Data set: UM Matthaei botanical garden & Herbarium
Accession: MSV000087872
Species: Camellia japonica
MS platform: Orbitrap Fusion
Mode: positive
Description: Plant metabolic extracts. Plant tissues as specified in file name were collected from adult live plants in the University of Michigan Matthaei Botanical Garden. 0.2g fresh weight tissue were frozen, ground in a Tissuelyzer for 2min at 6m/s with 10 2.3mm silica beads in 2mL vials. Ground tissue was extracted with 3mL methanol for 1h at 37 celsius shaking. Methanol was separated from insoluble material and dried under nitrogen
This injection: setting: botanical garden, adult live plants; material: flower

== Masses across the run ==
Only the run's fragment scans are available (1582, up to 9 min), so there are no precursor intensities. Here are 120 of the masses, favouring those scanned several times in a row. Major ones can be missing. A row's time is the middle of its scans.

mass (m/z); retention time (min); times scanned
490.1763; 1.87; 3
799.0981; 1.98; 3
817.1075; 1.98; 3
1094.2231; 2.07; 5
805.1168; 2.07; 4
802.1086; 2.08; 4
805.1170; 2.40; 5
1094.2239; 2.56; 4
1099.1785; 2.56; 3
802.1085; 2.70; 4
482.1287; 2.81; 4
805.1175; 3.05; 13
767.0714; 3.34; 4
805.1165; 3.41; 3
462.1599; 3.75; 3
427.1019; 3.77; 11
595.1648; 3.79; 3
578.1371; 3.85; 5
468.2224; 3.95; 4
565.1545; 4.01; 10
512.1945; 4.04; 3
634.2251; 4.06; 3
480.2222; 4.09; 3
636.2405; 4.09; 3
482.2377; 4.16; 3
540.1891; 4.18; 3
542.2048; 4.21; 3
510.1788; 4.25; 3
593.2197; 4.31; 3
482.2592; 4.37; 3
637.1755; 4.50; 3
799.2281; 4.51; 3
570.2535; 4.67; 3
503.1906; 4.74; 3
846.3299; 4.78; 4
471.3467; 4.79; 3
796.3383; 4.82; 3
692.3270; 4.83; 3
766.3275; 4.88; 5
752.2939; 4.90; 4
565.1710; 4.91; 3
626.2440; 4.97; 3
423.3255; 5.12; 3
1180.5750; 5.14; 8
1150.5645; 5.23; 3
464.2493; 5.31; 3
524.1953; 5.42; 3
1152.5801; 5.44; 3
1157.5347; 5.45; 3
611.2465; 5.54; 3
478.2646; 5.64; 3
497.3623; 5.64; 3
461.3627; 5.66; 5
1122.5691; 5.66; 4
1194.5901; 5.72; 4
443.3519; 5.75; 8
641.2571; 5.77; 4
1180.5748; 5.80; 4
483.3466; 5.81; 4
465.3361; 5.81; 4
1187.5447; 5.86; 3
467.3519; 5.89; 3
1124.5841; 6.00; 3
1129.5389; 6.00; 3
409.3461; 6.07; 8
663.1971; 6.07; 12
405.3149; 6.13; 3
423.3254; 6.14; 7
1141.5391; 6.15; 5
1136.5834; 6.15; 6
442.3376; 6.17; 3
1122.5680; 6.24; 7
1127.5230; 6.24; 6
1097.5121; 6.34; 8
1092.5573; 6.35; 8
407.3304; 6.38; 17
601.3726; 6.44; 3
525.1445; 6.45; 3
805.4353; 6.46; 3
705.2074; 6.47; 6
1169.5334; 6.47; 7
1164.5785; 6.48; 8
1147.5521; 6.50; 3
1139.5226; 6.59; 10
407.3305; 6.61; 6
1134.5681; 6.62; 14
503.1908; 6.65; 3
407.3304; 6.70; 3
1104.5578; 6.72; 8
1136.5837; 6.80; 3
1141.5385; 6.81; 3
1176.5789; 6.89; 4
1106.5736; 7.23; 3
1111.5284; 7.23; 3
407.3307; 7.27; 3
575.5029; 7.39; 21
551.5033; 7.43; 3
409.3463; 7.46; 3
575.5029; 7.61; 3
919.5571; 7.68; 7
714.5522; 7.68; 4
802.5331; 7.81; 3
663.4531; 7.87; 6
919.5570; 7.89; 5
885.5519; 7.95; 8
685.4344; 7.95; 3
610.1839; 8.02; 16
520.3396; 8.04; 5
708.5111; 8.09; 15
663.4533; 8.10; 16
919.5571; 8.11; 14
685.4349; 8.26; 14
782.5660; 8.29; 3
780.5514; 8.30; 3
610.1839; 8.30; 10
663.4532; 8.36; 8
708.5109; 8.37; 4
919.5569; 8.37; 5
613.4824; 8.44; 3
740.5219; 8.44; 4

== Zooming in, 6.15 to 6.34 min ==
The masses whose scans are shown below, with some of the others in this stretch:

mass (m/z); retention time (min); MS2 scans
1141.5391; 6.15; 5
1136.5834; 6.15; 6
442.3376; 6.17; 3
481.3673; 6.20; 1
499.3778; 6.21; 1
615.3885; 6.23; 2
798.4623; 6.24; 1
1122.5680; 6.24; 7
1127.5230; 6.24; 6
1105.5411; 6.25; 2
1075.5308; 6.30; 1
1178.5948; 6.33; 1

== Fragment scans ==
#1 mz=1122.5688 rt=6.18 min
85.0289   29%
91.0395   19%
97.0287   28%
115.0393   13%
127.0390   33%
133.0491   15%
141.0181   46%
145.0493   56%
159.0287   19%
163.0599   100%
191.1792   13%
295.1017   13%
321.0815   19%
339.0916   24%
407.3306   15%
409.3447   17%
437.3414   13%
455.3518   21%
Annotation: Ion C53H88NO24+, likely [M+NH4]+ of C53H84O24; structure open. Class: Organooxygen compounds.
Peaks: 85.0289 C4H5O2+ | 91.0395 C3H7O3+ | 97.0287 C5H5O2+ | 115.0393 C5H7O3+ | 127.0390 C6H7O3+ | 133.0491 C5H9O4+ | 141.0181 C6H5O4+ | 145.0493 C6H9O4+ | 159.0287 C6H7O5+ | 163.0599 C6H11O5+ | 191.1792 C14H23+ | 295.1017 C11H19O9+ | 321.0815 C12H17O10+ | 339.0916 C12H19O11+ | 407.3306 C29H43O+ | 437.3414 C30H45O2+ | 455.3518 C30H47O3+
Ranked candidates for C53H84O24 [M+NH4]+: Camellidin II, CC1(C)CCC2C(=O)CC3(C)C(=CCC4C5(C)CCC(OC6OC(C(=O)O)C(O)C(OC7OC(CO)C(O)C(O)C7OC7OC(CO)C(O)C(O)C7O)C6OC6OC(CO)C(O)C(O)C6O)C(C)(C)C5CCC43C)C2(O)C1 (20%) | Camellioside a, CC1(C)CCC2(O)C(=O)CC3(C)C(=CCC4C5(C)CCC(OC6OC(C(=O)O)C(O)C(OC7OC(CO)C(O)C(O)C7OC7OC(CO)C(O)C(O)C7O)C6OC6OC(CO)C(O)C(O)C6O)C(C)(C)C5CCC43C)C2C1 (16%) | CC1(C)CCC2C(=O)CC3(C)C(=CCC4C5(C)CCC(OC6OC(C(=O)O)C(O)C(O)C6OC6OC(CO)C(OC7OC(CO)C(O)C(O)C7OC7OC(CO)C(O)C(O)C7O)C(O)C6O)C(C)(C)C5CCC43C)C2(O)C1 (6%) | CC1(C)CCC2C(=O)CC3(C)C(=CCC4C5(C)CCC(OC6OC(C(=O)O)C(OC7OC(CO)C(O)C(O)C7OC7OC(CO)C(O)C(O)C7O)C(O)C6OC6OC(CO)C(O)C(O)C6O)C(C)(C)C5CCC43C)C2(O)C1 (3%) | CC1(C)CC(OC2OCC(O)C(O)C2O)C2(C)CCC3(C)C(=CC(=O)C4C5(C)CCC(OC6OC(C(=O)O)C(O)C(O)C6OC6OC(CO)C(O)C(OC7OC(CO)C(O)C(O)C7O)C6O)C(C)(CO)C5CCC43C)C2C1 (3%) | not listed (52%)

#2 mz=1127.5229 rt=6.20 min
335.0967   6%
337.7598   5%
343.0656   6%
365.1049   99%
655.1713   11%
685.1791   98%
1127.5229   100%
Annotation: Appears at about the same time as scan 1, and together they fit one molecule, C53H84O24, as [M+NH4]+ there and [M+Na]+ here. Tentatively Camellidin II, CC1(C)CCC2C(=O)CC3(C)C(=CCC4C5(C)CCC(OC6OC(C(=O)O)C(O)C(OC7OC(CO)C(O)C(O)C7OC7OC(CO)C(O)C(O)C7O)C6OC6OC(CO)C(O)C(O)C6O)C(C)(C)C5CCC43C)C2(O)C1 or a related isomer (C53H84O24, [M+Na]+). Class: Organooxygen compounds.
Peaks: 335.0967 C13H19O10+ | 343.0656 C14H15O10+ | 365.1049 C12H22NaO11+ | 685.1791 C24H38NaO21+ | 1127.5229 C53H84NaO24+ precursor
Ranked candidates for C53H84O24 [M+Na]+: Camellidin II, CC1(C)CCC2C(=O)CC3(C)C(=CCC4C5(C)CCC(OC6OC(C(=O)O)C(O)C(OC7OC(CO)C(O)C(O)C7OC7OC(CO)C(O)C(O)C7O)C6OC6OC(CO)C(O)C(O)C6O)C(C)(C)C5CCC43C)C2(O)C1 (39%) | Camellioside a, CC1(C)CCC2(O)C(=O)CC3(C)C(=CCC4C5(C)CCC(OC6OC(C(=O)O)C(O)C(OC7OC(CO)C(O)C(O)C7OC7OC(CO)C(O)C(O)C7O)C6OC6OC(CO)C(O)C(O)C6O)C(C)(C)C5CCC43C)C2C1 (16%) | CC1(C)CCC2C(=O)CC3(C)C(=CCC4C5(C)CCC(OC6OC(C(=O)O)C(OC7OC(CO)C(O)C(O)C7OC7OC(CO)C(O)C(O)C7O)C(O)C6OC6OC(CO)C(O)C(O)C6O)C(C)(C)C5CCC43C)C2(O)C1 (7%) | CC1(C)CCC2C(=O)CC3(C)C(=CCC4C5(C)CCC(OC6OC(C(=O)O)C(O)C(O)C6OC6OC(CO)C(OC7OC(CO)C(O)C(O)C7OC7OC(CO)C(O)C(O)C7O)C(O)C6O)C(C)(C)C5CCC43C)C2(O)C1 (6%) | not listed (32%)

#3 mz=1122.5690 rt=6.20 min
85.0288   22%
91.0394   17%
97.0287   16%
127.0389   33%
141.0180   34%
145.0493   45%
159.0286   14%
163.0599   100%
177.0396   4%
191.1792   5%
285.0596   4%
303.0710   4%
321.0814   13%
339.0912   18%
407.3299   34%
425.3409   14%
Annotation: Appears at about the same time as scan 2, and together they fit one molecule, C53H84O24, as [M+Na]+ there and [M+NH4]+ here. The ion is then C53H88NO24+.
Peaks: 85.0288 C4H5O2+ | 91.0394 C3H7O3+ | 97.0287 C5H5O2+ | 127.0389 C6H7O3+ | 141.0180 C6H5O4+ | 145.0493 C6H9O4+ | 159.0286 C6H7O5+ | 163.0599 C6H11O5+ | 177.0396 C6H9O6+ | 191.1792 C14H23+ | 285.0596 C12H13O8+ | 303.0710 C12H15O9+ | 321.0814 C12H17O10+ | 339.0912 C12H19O11+ | 407.3299 C29H43O+ | 425.3409 C29H45O2+
Ranked candidates for C53H84O24 [M+NH4]+: Camellidin II, CC1(C)CCC2C(=O)CC3(C)C(=CCC4C5(C)CCC(OC6OC(C(=O)O)C(O)C(OC7OC(CO)C(O)C(O)C7OC7OC(CO)C(O)C(O)C7O)C6OC6OC(CO)C(O)C(O)C6O)C(C)(C)C5CCC43C)C2(O)C1 (20%) | Camellioside a, CC1(C)CCC2(O)C(=O)CC3(C)C(=CCC4C5(C)CCC(OC6OC(C(=O)O)C(O)C(OC7OC(CO)C(O)C(O)C7OC7OC(CO)C(O)C(O)C7O)C6OC6OC(CO)C(O)C(O)C6O)C(C)(C)C5CCC43C)C2C1 (16%) | CC1(C)CCC2C(=O)CC3(C)C(=CCC4C5(C)CCC(OC6OC(C(=O)O)C(O)C(O)C6OC6OC(CO)C(OC7OC(CO)C(O)C(O)C7OC7OC(CO)C(O)C(O)C7O)C(O)C6O)C(C)(C)C5CCC43C)C2(O)C1 (6%) | CC1(C)CCC2C(=O)CC3(C)C(=CCC4C5(C)CCC(OC6OC(C(=O)O)C(OC7OC(CO)C(O)C(O)C7OC7OC(CO)C(O)C(O)C7O)C(O)C6OC6OC(CO)C(O)C(O)C6O)C(C)(C)C5CCC43C)C2(O)C1 (3%) | CC1(C)CC(OC2OCC(O)C(O)C2O)C2(C)CCC3(C)C(=CC(=O)C4C5(C)CCC(OC6OC(C(=O)O)C(O)C(O)C6OC6OC(CO)C(O)C(OC7OC(CO)C(O)C(O)C7O)C6O)C(C)(CO)C5CCC43C)C2C1 (3%) | not listed (52%)

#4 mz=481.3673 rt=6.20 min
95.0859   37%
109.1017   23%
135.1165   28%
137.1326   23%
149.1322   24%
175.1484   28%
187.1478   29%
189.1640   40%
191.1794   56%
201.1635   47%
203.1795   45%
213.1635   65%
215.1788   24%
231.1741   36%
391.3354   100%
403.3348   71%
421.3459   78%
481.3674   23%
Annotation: Composition C32H49O3+; not identified further. Class: Prenol lipids.
Peaks: 95.0859 C7H11+ | 109.1017 C8H13+ | 135.1165 C10H15+ | 137.1326 C10H17+ | 149.1322 C11H17+ | 175.1484 C13H19+ | 187.1478 C14H19+ | 189.1640 C14H21+ | 191.1794 C14H23+ | 201.1635 C15H21+ | 203.1795 C15H23+ | 213.1635 C16H21+ | 215.1788 C16H23+ | 231.1741 C16H23O+ | 391.3354 C29H43+ loss of C3H6O3 | 403.3348 C30H43+ loss of C2H6O3 | 421.3459 C30H45O+ loss of C2H4O2 | 481.3674 C32H49O3+ precursor

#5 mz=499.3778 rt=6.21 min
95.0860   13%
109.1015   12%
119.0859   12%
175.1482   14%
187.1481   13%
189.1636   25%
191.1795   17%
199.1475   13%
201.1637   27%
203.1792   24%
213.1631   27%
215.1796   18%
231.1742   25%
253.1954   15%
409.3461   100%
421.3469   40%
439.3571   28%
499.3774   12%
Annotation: Composition C32H51O4+; not identified further. Class: Prenol lipids.
Peaks: 95.0860 C7H11+ | 109.1015 C8H13+ | 119.0859 C9H11+ | 175.1482 C13H19+ | 187.1481 C14H19+ | 189.1636 C14H21+ | 191.1795 C14H23+ | 199.1475 C15H19+ | 201.1637 C15H21+ | 203.1792 C15H23+ | 213.1631 C16H21+ | 215.1796 C16H23+ | 231.1742 C16H23O+ | 253.1954 C19H25+ | 409.3461 C29H45O+ loss of C3H6O3 | 421.3469 C30H45O+ loss of C2H6O3 | 439.3571 C30H47O2+ loss of C2H4O2 | 499.3774 C32H51O4+ precursor

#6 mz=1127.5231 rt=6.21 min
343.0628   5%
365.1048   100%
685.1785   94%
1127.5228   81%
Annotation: Comes out with scan 1, and together they fit one molecule, C53H84O24, as [M+NH4]+ there and [M+Na]+ here. Tentatively Camellidin II, CC1(C)CCC2C(=O)CC3(C)C(=CCC4C5(C)CCC(OC6OC(C(=O)O)C(O)C(OC7OC(CO)C(O)C(O)C7OC7OC(CO)C(O)C(O)C7O)C6OC6OC(CO)C(O)C(O)C6O)C(C)(C)C5CCC43C)C2(O)C1 or a related isomer (C53H84O24, [M+Na]+). Class: Organooxygen compounds.
Peaks: 343.0628 C12H16NaO10+ | 365.1048 C12H22NaO11+ | 685.1785 C24H38NaO21+ | 1127.5228 C53H84NaO24+ precursor
Ranked candidates for C53H84O24 [M+Na]+: Camellidin II, CC1(C)CCC2C(=O)CC3(C)C(=CCC4C5(C)CCC(OC6OC(C(=O)O)C(O)C(OC7OC(CO)C(O)C(O)C7OC7OC(CO)C(O)C(O)C7O)C6OC6OC(CO)C(O)C(O)C6O)C(C)(C)C5CCC43C)C2(O)C1 (39%) | Camellioside a, CC1(C)CCC2(O)C(=O)CC3(C)C(=CCC4C5(C)CCC(OC6OC(C(=O)O)C(O)C(OC7OC(CO)C(O)C(O)C7OC7OC(CO)C(O)C(O)C7O)C6OC6OC(CO)C(O)C(O)C6O)C(C)(C)C5CCC43C)C2C1 (16%) | CC1(C)CCC2C(=O)CC3(C)C(=CCC4C5(C)CCC(OC6OC(C(=O)O)C(OC7OC(CO)C(O)C(O)C7OC7OC(CO)C(O)C(O)C7O)C(O)C6OC6OC(CO)C(O)C(O)C6O)C(C)(C)C5CCC43C)C2(O)C1 (7%) | CC1(C)CCC2C(=O)CC3(C)C(=CCC4C5(C)CCC(OC6OC(C(=O)O)C(O)C(O)C6OC6OC(CO)C(OC7OC(CO)C(O)C(O)C7OC7OC(CO)C(O)C(O)C7O)C(O)C6O)C(C)(C)C5CCC43C)C2(O)C1 (6%) | not listed (32%)

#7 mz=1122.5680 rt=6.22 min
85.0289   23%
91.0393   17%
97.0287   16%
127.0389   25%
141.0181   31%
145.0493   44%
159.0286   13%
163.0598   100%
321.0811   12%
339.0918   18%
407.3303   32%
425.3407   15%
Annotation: Elutes with scan 2, and together they fit one molecule, C53H84O24, as [M+Na]+ there and [M+NH4]+ here. So this ion is probably C53H88NO24+.
Peaks: 85.0289 C4H5O2+ | 91.0393 C3H7O3+ | 97.0287 C5H5O2+ | 127.0389 C6H7O3+ | 141.0181 C6H5O4+ | 145.0493 C6H9O4+ | 159.0286 C6H7O5+ | 163.0598 C6H11O5+ | 321.0811 C12H17O10+ | 339.0918 C12H19O11+ | 407.3303 C29H43O+ | 425.3407 C29H45O2+
Ranked candidates for C53H84O24 [M+NH4]+: Camellidin II, CC1(C)CCC2C(=O)CC3(C)C(=CCC4C5(C)CCC(OC6OC(C(=O)O)C(O)C(OC7OC(CO)C(O)C(O)C7OC7OC(CO)C(O)C(O)C7O)C6OC6OC(CO)C(O)C(O)C6O)C(C)(C)C5CCC43C)C2(O)C1 (20%) | Camellioside a, CC1(C)CCC2(O)C(=O)CC3(C)C(=CCC4C5(C)CCC(OC6OC(C(=O)O)C(O)C(OC7OC(CO)C(O)C(O)C7OC7OC(CO)C(O)C(O)C7O)C6OC6OC(CO)C(O)C(O)C6O)C(C)(C)C5CCC43C)C2C1 (16%) | CC1(C)CCC2C(=O)CC3(C)C(=CCC4C5(C)CCC(OC6OC(C(=O)O)C(O)C(O)C6OC6OC(CO)C(OC7OC(CO)C(O)C(O)C7OC7OC(CO)C(O)C(O)C7O)C(O)C6O)C(C)(C)C5CCC43C)C2(O)C1 (6%) | CC1(C)CCC2C(=O)CC3(C)C(=CCC4C5(C)CCC(OC6OC(C(=O)O)C(OC7OC(CO)C(O)C(O)C7OC7OC(CO)C(O)C(O)C7O)C(O)C6OC6OC(CO)C(O)C(O)C6O)C(C)(C)C5CCC43C)C2(O)C1 (3%) | CC1(C)CC(OC2OCC(O)C(O)C2O)C2(C)CCC3(C)C(=CC(=O)C4C5(C)CCC(OC6OC(C(=O)O)C(O)C(O)C6OC6OC(CO)C(O)C(OC7OC(CO)C(O)C(O)C7O)C6O)C(C)(CO)C5CCC43C)C2C1 (3%) | not listed (52%)

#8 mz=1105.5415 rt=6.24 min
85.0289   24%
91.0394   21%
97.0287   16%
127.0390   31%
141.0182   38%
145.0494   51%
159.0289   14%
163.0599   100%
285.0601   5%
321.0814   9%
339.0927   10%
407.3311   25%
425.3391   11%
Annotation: Elutes with scan 2, and the two masses fit one molecule, C53H84O24, as [M+Na]+ there and [M+H]+ here. From this scan alone: Tentatively Camellioside a, CC1(C)CCC2(O)C(=O)CC3(C)C(=CCC4C5(C)CCC(OC6OC(C(=O)O)C(O)C(OC7OC(CO)C(O)C(O)C7OC7OC(CO)C(O)C(O)C7O)C6OC6OC(CO)C(O)C(O)C6O)C(C)(C)C5CCC43C)C2C1 or a related isomer (C53H84O24, [M+H]+).
Peaks: 85.0289 C4H5O2+ | 91.0394 C3H7O3+ | 97.0287 C5H5O2+ | 127.0390 C6H7O3+ | 141.0182 C6H5O4+ | 145.0494 C6H9O4+ | 159.0289 C6H7O5+ | 163.0599 C6H11O5+ | 285.0601 C12H13O8+ | 321.0814 C12H17O10+ | 339.0927 C12H19O11+ | 407.3311 C29H43O+
Ranked candidates for C53H84O24 [M+H]+: Camellioside a, CC1(C)CCC2(O)C(=O)CC3(C)C(=CCC4C5(C)CCC(OC6OC(C(=O)O)C(O)C(OC7OC(CO)C(O)C(O)C7OC7OC(CO)C(O)C(O)C7O)C6OC6OC(CO)C(O)C(O)C6O)C(C)(C)C5CCC43C)C2C1 (13%) | Camellidin II, CC1(C)CCC2C(=O)CC3(C)C(=CCC4C5(C)CCC(OC6OC(C(=O)O)C(O)C(OC7OC(CO)C(O)C(O)C7OC7OC(CO)C(O)C(O)C7O)C6OC6OC(CO)C(O)C(O)C6O)C(C)(C)C5CCC43C)C2(O)C1 (13%) | not listed (74%)

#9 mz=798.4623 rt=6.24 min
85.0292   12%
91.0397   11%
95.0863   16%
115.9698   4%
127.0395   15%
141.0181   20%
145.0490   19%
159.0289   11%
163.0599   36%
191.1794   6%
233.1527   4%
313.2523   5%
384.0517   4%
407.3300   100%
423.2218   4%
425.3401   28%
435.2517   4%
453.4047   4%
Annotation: Ion C41H68NO14+, likely [M+NH4]+ of C41H64O14; structure open.
Peaks: 85.0292 C4H5O2+ | 91.0397 C3H7O3+ | 95.0863 C7H11+ | 127.0395 C6H7O3+ | 141.0181 C6H5O4+ | 145.0490 C6H9O4+ | 159.0289 C6H7O5+ | 163.0599 C6H11O5+ | 191.1794 C14H23+ | 313.2523 C22H33O+ | 407.3300 C29H43O+ | 423.2218 C19H35O10+ | 425.3401 C29H45O2+ | 435.2517 C28H35O4+

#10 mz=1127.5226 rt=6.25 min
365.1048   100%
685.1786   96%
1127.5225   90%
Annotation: Appears at about the same time as scan 1, and together they fit one molecule, C53H84O24, as [M+NH4]+ there and [M+Na]+ here. Tentatively Camellidin II, CC1(C)CCC2C(=O)CC3(C)C(=CCC4C5(C)CCC(OC6OC(C(=O)O)C(O)C(OC7OC(CO)C(O)C(O)C7OC7OC(CO)C(O)C(O)C7O)C6OC6OC(CO)C(O)C(O)C6O)C(C)(C)C5CCC43C)C2(O)C1 or a related isomer (C53H84O24, [M+Na]+). Class: Organooxygen compounds.
Peaks: 365.1048 C12H22NaO11+ | 685.1786 C24H38NaO21+ | 1127.5225 C53H84NaO24+ precursor
Ranked candidates for C53H84O24 [M+Na]+: Camellidin II, CC1(C)CCC2C(=O)CC3(C)C(=CCC4C5(C)CCC(OC6OC(C(=O)O)C(O)C(OC7OC(CO)C(O)C(O)C7OC7OC(CO)C(O)C(O)C7O)C6OC6OC(CO)C(O)C(O)C6O)C(C)(C)C5CCC43C)C2(O)C1 (39%) | Camellioside a, CC1(C)CCC2(O)C(=O)CC3(C)C(=CCC4C5(C)CCC(OC6OC(C(=O)O)C(O)C(OC7OC(CO)C(O)C(O)C7OC7OC(CO)C(O)C(O)C7O)C6OC6OC(CO)C(O)C(O)C6O)C(C)(C)C5CCC43C)C2C1 (16%) | CC1(C)CCC2C(=O)CC3(C)C(=CCC4C5(C)CCC(OC6OC(C(=O)O)C(OC7OC(CO)C(O)C(O)C7OC7OC(CO)C(O)C(O)C7O)C(O)C6OC6OC(CO)C(O)C(O)C6O)C(C)(C)C5CCC43C)C2(O)C1 (7%) | CC1(C)CCC2C(=O)CC3(C)C(=CCC4C5(C)CCC(OC6OC(C(=O)O)C(O)C(O)C6OC6OC(CO)C(OC7OC(CO)C(O)C(O)C7OC7OC(CO)C(O)C(O)C7O)C(O)C6O)C(C)(C)C5CCC43C)C2(O)C1 (6%) | not listed (32%)

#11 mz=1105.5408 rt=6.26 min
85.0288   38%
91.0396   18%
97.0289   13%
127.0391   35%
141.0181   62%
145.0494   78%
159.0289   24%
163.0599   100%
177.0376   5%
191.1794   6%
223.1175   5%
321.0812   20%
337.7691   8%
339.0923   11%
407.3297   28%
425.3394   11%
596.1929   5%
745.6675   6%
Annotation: Comes out with scan 2, and together they fit one molecule, C53H84O24, as [M+Na]+ there and [M+H]+ here. From this scan alone: Tentatively Camellioside a, CC1(C)CCC2(O)C(=O)CC3(C)C(=CCC4C5(C)CCC(OC6OC(C(=O)O)C(O)C(OC7OC(CO)C(O)C(O)C7OC7OC(CO)C(O)C(O)C7O)C6OC6OC(CO)C(O)C(O)C6O)C(C)(C)C5CCC43C)C2C1 or a related isomer (C53H84O24, [M+H]+).
Peaks: 85.0288 C4H5O2+ | 91.0396 C3H7O3+ | 97.0289 C5H5O2+ | 127.0391 C6H7O3+ | 141.0181 C6H5O4+ | 145.0494 C6H9O4+ | 159.0289 C6H7O5+ | 163.0599 C6H11O5+ | 191.1794 C14H23+ | 223.1175 C9H19O6+ | 321.0812 C12H17O10+ | 339.0923 C12H19O11+ | 407.3297 C29H43O+
Ranked candidates for C53H84O24 [M+H]+: Camellioside a, CC1(C)CCC2(O)C(=O)CC3(C)C(=CCC4C5(C)CCC(OC6OC(C(=O)O)C(O)C(OC7OC(CO)C(O)C(O)C7OC7OC(CO)C(O)C(O)C7O)C6OC6OC(CO)C(O)C(O)C6O)C(C)(C)C5CCC43C)C2C1 (13%) | Camellidin II, CC1(C)CCC2C(=O)CC3(C)C(=CCC4C5(C)CCC(OC6OC(C(=O)O)C(O)C(OC7OC(CO)C(O)C(O)C7OC7OC(CO)C(O)C(O)C7O)C6OC6OC(CO)C(O)C(O)C6O)C(C)(C)C5CCC43C)C2(O)C1 (13%) | not listed (74%)

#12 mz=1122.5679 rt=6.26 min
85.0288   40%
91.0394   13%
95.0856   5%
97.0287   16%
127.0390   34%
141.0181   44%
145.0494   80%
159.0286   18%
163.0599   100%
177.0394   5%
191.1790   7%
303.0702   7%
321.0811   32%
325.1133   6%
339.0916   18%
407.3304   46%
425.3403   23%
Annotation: Elutes with scan 2, and the two masses fit one molecule, C53H84O24, as [M+Na]+ there and [M+NH4]+ here. That would make the ion C53H88NO24+.
Peaks: 85.0288 C4H5O2+ | 91.0394 C3H7O3+ | 95.0856 C7H11+ | 97.0287 C5H5O2+ | 127.0390 C6H7O3+ | 141.0181 C6H5O4+ | 145.0494 C6H9O4+ | 159.0286 C6H7O5+ | 163.0599 C6H11O5+ | 177.0394 C6H9O6+ | 191.1790 C14H23+ | 303.0702 C12H15O9+ | 321.0811 C12H17O10+ | 325.1133 C12H21O10+ | 339.0916 C12H19O11+ | 407.3304 C29H43O+ | 425.3403 C29H45O2+
Ranked candidates for C53H84O24 [M+NH4]+: Camellidin II, CC1(C)CCC2C(=O)CC3(C)C(=CCC4C5(C)CCC(OC6OC(C(=O)O)C(O)C(OC7OC(CO)C(O)C(O)C7OC7OC(CO)C(O)C(O)C7O)C6OC6OC(CO)C(O)C(O)C6O)C(C)(C)C5CCC43C)C2(O)C1 (20%) | Camellioside a, CC1(C)CCC2(O)C(=O)CC3(C)C(=CCC4C5(C)CCC(OC6OC(C(=O)O)C(O)C(OC7OC(CO)C(O)C(O)C7OC7OC(CO)C(O)C(O)C7O)C6OC6OC(CO)C(O)C(O)C6O)C(C)(C)C5CCC43C)C2C1 (16%) | CC1(C)CCC2C(=O)CC3(C)C(=CCC4C5(C)CCC(OC6OC(C(=O)O)C(O)C(O)C6OC6OC(CO)C(OC7OC(CO)C(O)C(O)C7OC7OC(CO)C(O)C(O)C7O)C(O)C6O)C(C)(C)C5CCC43C)C2(O)C1 (6%) | CC1(C)CCC2C(=O)CC3(C)C(=CCC4C5(C)CCC(OC6OC(C(=O)O)C(OC7OC(CO)C(O)C(O)C7OC7OC(CO)C(O)C(O)C7O)C(O)C6OC6OC(CO)C(O)C(O)C6O)C(C)(C)C5CCC43C)C2(O)C1 (3%) | CC1(C)CC(OC2OCC(O)C(O)C2O)C2(C)CCC3(C)C(=CC(=O)C4C5(C)CCC(OC6OC(C(=O)O)C(O)C(O)C6OC6OC(CO)C(O)C(OC7OC(CO)C(O)C(O)C7O)C6O)C(C)(CO)C5CCC43C)C2C1 (3%) | not listed (52%)

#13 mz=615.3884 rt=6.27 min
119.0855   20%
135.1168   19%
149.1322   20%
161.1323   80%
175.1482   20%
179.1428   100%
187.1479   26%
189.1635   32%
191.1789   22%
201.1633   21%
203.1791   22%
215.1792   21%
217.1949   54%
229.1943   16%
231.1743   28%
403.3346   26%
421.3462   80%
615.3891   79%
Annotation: Composition C36H55O8+; not identified further.
Peaks: 119.0855 C9H11+ | 135.1168 C10H15+ | 149.1322 C11H17+ | 161.1323 C12H17+ | 175.1482 C13H19+ | 179.1428 C12H19O+ | 187.1479 C14H19+ | 189.1635 C14H21+ | 191.1789 C14H23+ | 201.1633 C15H21+ | 203.1791 C15H23+ | 215.1792 C16H23+ | 217.1949 C16H25+ | 229.1943 C17H25+ | 231.1743 C16H23O+ | 421.3462 C30H45O+ | 615.3891 C36H55O8+ precursor

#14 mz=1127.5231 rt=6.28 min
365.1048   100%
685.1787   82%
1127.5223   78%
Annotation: Elutes with scan 1, and the two masses fit one molecule, C53H84O24, as [M+NH4]+ there and [M+Na]+ here. Tentatively Camellidin II, CC1(C)CCC2C(=O)CC3(C)C(=CCC4C5(C)CCC(OC6OC(C(=O)O)C(O)C(OC7OC(CO)C(O)C(O)C7OC7OC(CO)C(O)C(O)C7O)C6OC6OC(CO)C(O)C(O)C6O)C(C)(C)C5CCC43C)C2(O)C1 or a related isomer (C53H84O24, [M+Na]+). Class: Organooxygen compounds.
Peaks: 365.1048 C12H22NaO11+ | 685.1787 C24H38NaO21+ | 1127.5223 C53H84NaO24+ precursor
Ranked candidates for C53H84O24 [M+Na]+: Camellidin II, CC1(C)CCC2C(=O)CC3(C)C(=CCC4C5(C)CCC(OC6OC(C(=O)O)C(O)C(OC7OC(CO)C(O)C(O)C7OC7OC(CO)C(O)C(O)C7O)C6OC6OC(CO)C(O)C(O)C6O)C(C)(C)C5CCC43C)C2(O)C1 (39%) | Camellioside a, CC1(C)CCC2(O)C(=O)CC3(C)C(=CCC4C5(C)CCC(OC6OC(C(=O)O)C(O)C(OC7OC(CO)C(O)C(O)C7OC7OC(CO)C(O)C(O)C7O)C6OC6OC(CO)C(O)C(O)C6O)C(C)(C)C5CCC43C)C2C1 (16%) | CC1(C)CCC2C(=O)CC3(C)C(=CCC4C5(C)CCC(OC6OC(C(=O)O)C(OC7OC(CO)C(O)C(O)C7OC7OC(CO)C(O)C(O)C7O)C(O)C6OC6OC(CO)C(O)C(O)C6O)C(C)(C)C5CCC43C)C2(O)C1 (7%) | CC1(C)CCC2C(=O)CC3(C)C(=CCC4C5(C)CCC(OC6OC(C(=O)O)C(O)C(O)C6OC6OC(CO)C(OC7OC(CO)C(O)C(O)C7OC7OC(CO)C(O)C(O)C7O)C(O)C6O)C(C)(C)C5CCC43C)C2(O)C1 (6%) | not listed (32%)

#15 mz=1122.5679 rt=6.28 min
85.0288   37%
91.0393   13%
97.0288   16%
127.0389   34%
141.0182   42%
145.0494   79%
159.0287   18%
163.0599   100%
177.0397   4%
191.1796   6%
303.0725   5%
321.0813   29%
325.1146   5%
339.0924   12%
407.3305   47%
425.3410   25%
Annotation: Appears at about the same time as scan 2, and the two masses fit one molecule, C53H84O24, as [M+Na]+ there and [M+NH4]+ here. So this ion is probably C53H88NO24+.
Peaks: 85.0288 C4H5O2+ | 91.0393 C3H7O3+ | 97.0288 C5H5O2+ | 127.0389 C6H7O3+ | 141.0182 C6H5O4+ | 145.0494 C6H9O4+ | 159.0287 C6H7O5+ | 163.0599 C6H11O5+ | 177.0397 C6H9O6+ | 191.1796 C14H23+ | 321.0813 C12H17O10+ | 339.0924 C12H19O11+ | 407.3305 C29H43O+ | 425.3410 C29H45O2+
Ranked candidates for C53H84O24 [M+NH4]+: Camellidin II, CC1(C)CCC2C(=O)CC3(C)C(=CCC4C5(C)CCC(OC6OC(C(=O)O)C(O)C(OC7OC(CO)C(O)C(O)C7OC7OC(CO)C(O)C(O)C7O)C6OC6OC(CO)C(O)C(O)C6O)C(C)(C)C5CCC43C)C2(O)C1 (20%) | Camellioside a, CC1(C)CCC2(O)C(=O)CC3(C)C(=CCC4C5(C)CCC(OC6OC(C(=O)O)C(O)C(OC7OC(CO)C(O)C(O)C7OC7OC(CO)C(O)C(O)C7O)C6OC6OC(CO)C(O)C(O)C6O)C(C)(C)C5CCC43C)C2C1 (16%) | CC1(C)CCC2C(=O)CC3(C)C(=CCC4C5(C)CCC(OC6OC(C(=O)O)C(O)C(O)C6OC6OC(CO)C(OC7OC(CO)C(O)C(O)C7OC7OC(CO)C(O)C(O)C7O)C(O)C6O)C(C)(C)C5CCC43C)C2(O)C1 (6%) | CC1(C)CCC2C(=O)CC3(C)C(=CCC4C5(C)CCC(OC6OC(C(=O)O)C(OC7OC(CO)C(O)C(O)C7OC7OC(CO)C(O)C(O)C7O)C(O)C6OC6OC(CO)C(O)C(O)C6O)C(C)(C)C5CCC43C)C2(O)C1 (3%) | CC1(C)CC(OC2OCC(O)C(O)C2O)C2(C)CCC3(C)C(=CC(=O)C4C5(C)CCC(OC6OC(C(=O)O)C(O)C(O)C6OC6OC(CO)C(O)C(OC7OC(CO)C(O)C(O)C7O)C6O)C(C)(CO)C5CCC43C)C2C1 (3%) | not listed (52%)

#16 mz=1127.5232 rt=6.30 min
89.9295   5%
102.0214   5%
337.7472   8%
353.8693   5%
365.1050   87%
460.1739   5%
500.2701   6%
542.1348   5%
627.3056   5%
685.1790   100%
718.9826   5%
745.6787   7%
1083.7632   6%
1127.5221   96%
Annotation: Appears at about the same time as scan 1, and together they fit one molecule, C53H84O24, as [M+NH4]+ there and [M+Na]+ here. So this ion is probably C53H84NaO24+.
Peaks: 365.1050 C12H22NaO11+ | 627.3056 C24H51O18+ | 685.1790 C24H38NaO21+ | 1127.5221 C53H84NaO24+ precursor
Ranked candidates for C53H84O24 [M+Na]+: Camellidin II, CC1(C)CCC2C(=O)CC3(C)C(=CCC4C5(C)CCC(OC6OC(C(=O)O)C(O)C(OC7OC(CO)C(O)C(O)C7OC7OC(CO)C(O)C(O)C7O)C6OC6OC(CO)C(O)C(O)C6O)C(C)(C)C5CCC43C)C2(O)C1 (17%) | Camellioside a, CC1(C)CCC2(O)C(=O)CC3(C)C(=CCC4C5(C)CCC(OC6OC(C(=O)O)C(O)C(OC7OC(CO)C(O)C(O)C7OC7OC(CO)C(O)C(O)C7O)C6OC6OC(CO)C(O)C(O)C6O)C(C)(C)C5CCC43C)C2C1 (14%) | not listed (69%)

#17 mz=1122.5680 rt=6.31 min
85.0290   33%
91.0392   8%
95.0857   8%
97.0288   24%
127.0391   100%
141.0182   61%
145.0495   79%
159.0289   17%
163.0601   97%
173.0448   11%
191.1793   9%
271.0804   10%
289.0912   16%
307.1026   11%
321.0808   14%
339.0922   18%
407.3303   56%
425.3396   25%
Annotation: Elutes with scan 2, and together they fit one molecule, C53H84O24, as [M+Na]+ there and [M+NH4]+ here. That would make the ion C53H88NO24+.
Peaks: 85.0290 C4H5O2+ | 91.0392 C3H7O3+ | 95.0857 C7H11+ | 97.0288 C5H5O2+ | 127.0391 C6H7O3+ | 141.0182 C6H5O4+ | 145.0495 C6H9O4+ | 159.0289 C6H7O5+ | 163.0601 C6H11O5+ | 173.0448 C7H9O5+ | 191.1793 C14H23+ | 271.0804 C12H15O7+ | 289.0912 C12H17O8+ | 307.1026 C12H19O9+ | 321.0808 C12H17O10+ | 339.0922 C12H19O11+ | 407.3303 C29H43O+
Ranked candidates for C53H84O24 [M+NH4]+: Camellidin II, CC1(C)CCC2C(=O)CC3(C)C(=CCC4C5(C)CCC(OC6OC(C(=O)O)C(O)C(OC7OC(CO)C(O)C(O)C7OC7OC(CO)C(O)C(O)C7O)C6OC6OC(CO)C(O)C(O)C6O)C(C)(C)C5CCC43C)C2(O)C1 (20%) | Camellioside a, CC1(C)CCC2(O)C(=O)CC3(C)C(=CCC4C5(C)CCC(OC6OC(C(=O)O)C(O)C(OC7OC(CO)C(O)C(O)C7OC7OC(CO)C(O)C(O)C7O)C6OC6OC(CO)C(O)C(O)C6O)C(C)(C)C5CCC43C)C2C1 (16%) | CC1(C)CCC2C(=O)CC3(C)C(=CCC4C5(C)CCC(OC6OC(C(=O)O)C(O)C(O)C6OC6OC(CO)C(OC7OC(CO)C(O)C(O)C7OC7OC(CO)C(O)C(O)C7O)C(O)C6O)C(C)(C)C5CCC43C)C2(O)C1 (6%) | CC1(C)CCC2C(=O)CC3(C)C(=CCC4C5(C)CCC(OC6OC(C(=O)O)C(OC7OC(CO)C(O)C(O)C7OC7OC(CO)C(O)C(O)C7O)C(O)C6OC6OC(CO)C(O)C(O)C6O)C(C)(C)C5CCC43C)C2(O)C1 (3%) | CC1(C)CC(OC2OCC(O)C(O)C2O)C2(C)CCC3(C)C(=CC(=O)C4C5(C)CCC(OC6OC(C(=O)O)C(O)C(O)C6OC6OC(CO)C(O)C(OC7OC(CO)C(O)C(O)C7O)C6O)C(C)(CO)C5CCC43C)C2C1 (3%) | not listed (52%)

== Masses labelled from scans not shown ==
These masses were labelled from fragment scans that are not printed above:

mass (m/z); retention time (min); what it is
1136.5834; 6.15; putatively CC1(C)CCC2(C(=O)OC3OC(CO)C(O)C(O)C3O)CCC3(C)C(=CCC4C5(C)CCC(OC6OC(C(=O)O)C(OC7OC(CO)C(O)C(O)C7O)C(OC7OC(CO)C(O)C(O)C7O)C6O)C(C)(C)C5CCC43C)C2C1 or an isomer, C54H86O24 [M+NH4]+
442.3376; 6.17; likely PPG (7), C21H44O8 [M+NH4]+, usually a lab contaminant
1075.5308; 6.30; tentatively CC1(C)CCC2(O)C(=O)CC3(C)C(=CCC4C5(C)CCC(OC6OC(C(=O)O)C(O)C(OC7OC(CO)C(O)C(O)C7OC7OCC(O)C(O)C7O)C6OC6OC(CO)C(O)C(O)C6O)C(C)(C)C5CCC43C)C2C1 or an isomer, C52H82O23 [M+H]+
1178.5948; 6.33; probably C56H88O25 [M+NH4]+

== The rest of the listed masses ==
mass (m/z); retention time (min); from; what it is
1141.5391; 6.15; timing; probably [M+Na]+ of the molecule that gives 1136.5834 (C54H86O24)
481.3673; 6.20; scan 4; C32H49O3+
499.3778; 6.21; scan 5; C32H51O4+
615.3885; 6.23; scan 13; C36H55O8+
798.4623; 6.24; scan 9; probably C41H64O14 [M+NH4]+
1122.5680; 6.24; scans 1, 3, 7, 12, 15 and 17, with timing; probably [M+NH4]+ of the molecule that gives 1105.5411 (tentatively Camellioside a or an isomer)
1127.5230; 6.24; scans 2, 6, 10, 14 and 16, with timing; tentatively Camellidin II or an isomer, C53H84O24 [M+Na]+, though it may just be [M+Na]+ of the molecule that gives 1105.5411 (tentatively Camellioside a or an isomer)
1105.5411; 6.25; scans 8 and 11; tentatively Camellioside a or an isomer, C53H84O24 [M+H]+

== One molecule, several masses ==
- At 6.15 min, 2 masses probably come from one molecule, putatively CC1(C)CCC2(C(=O)OC3OC(CO)C(O)C(O)C3O)CCC3(C)C(=CCC4C5(C)CCC(OC6OC(C(=O)O)C(OC7OC(CO)C(O)C(O)C7O)C(OC7OC(CO)C(O)C(O)C7O)C6O)C(C)(C)C5CCC43C)C2C1 or an isomer (C54H86O24): 1136.5834 [M+NH4]+ and 1141.5391 [M+Na]+.
- At 6.25 min, 2 masses probably come from one molecule, tentatively Camellioside a or an isomer (C53H84O24): 1105.5411 [M+H]+ and 1122.5680 [M+NH4]+.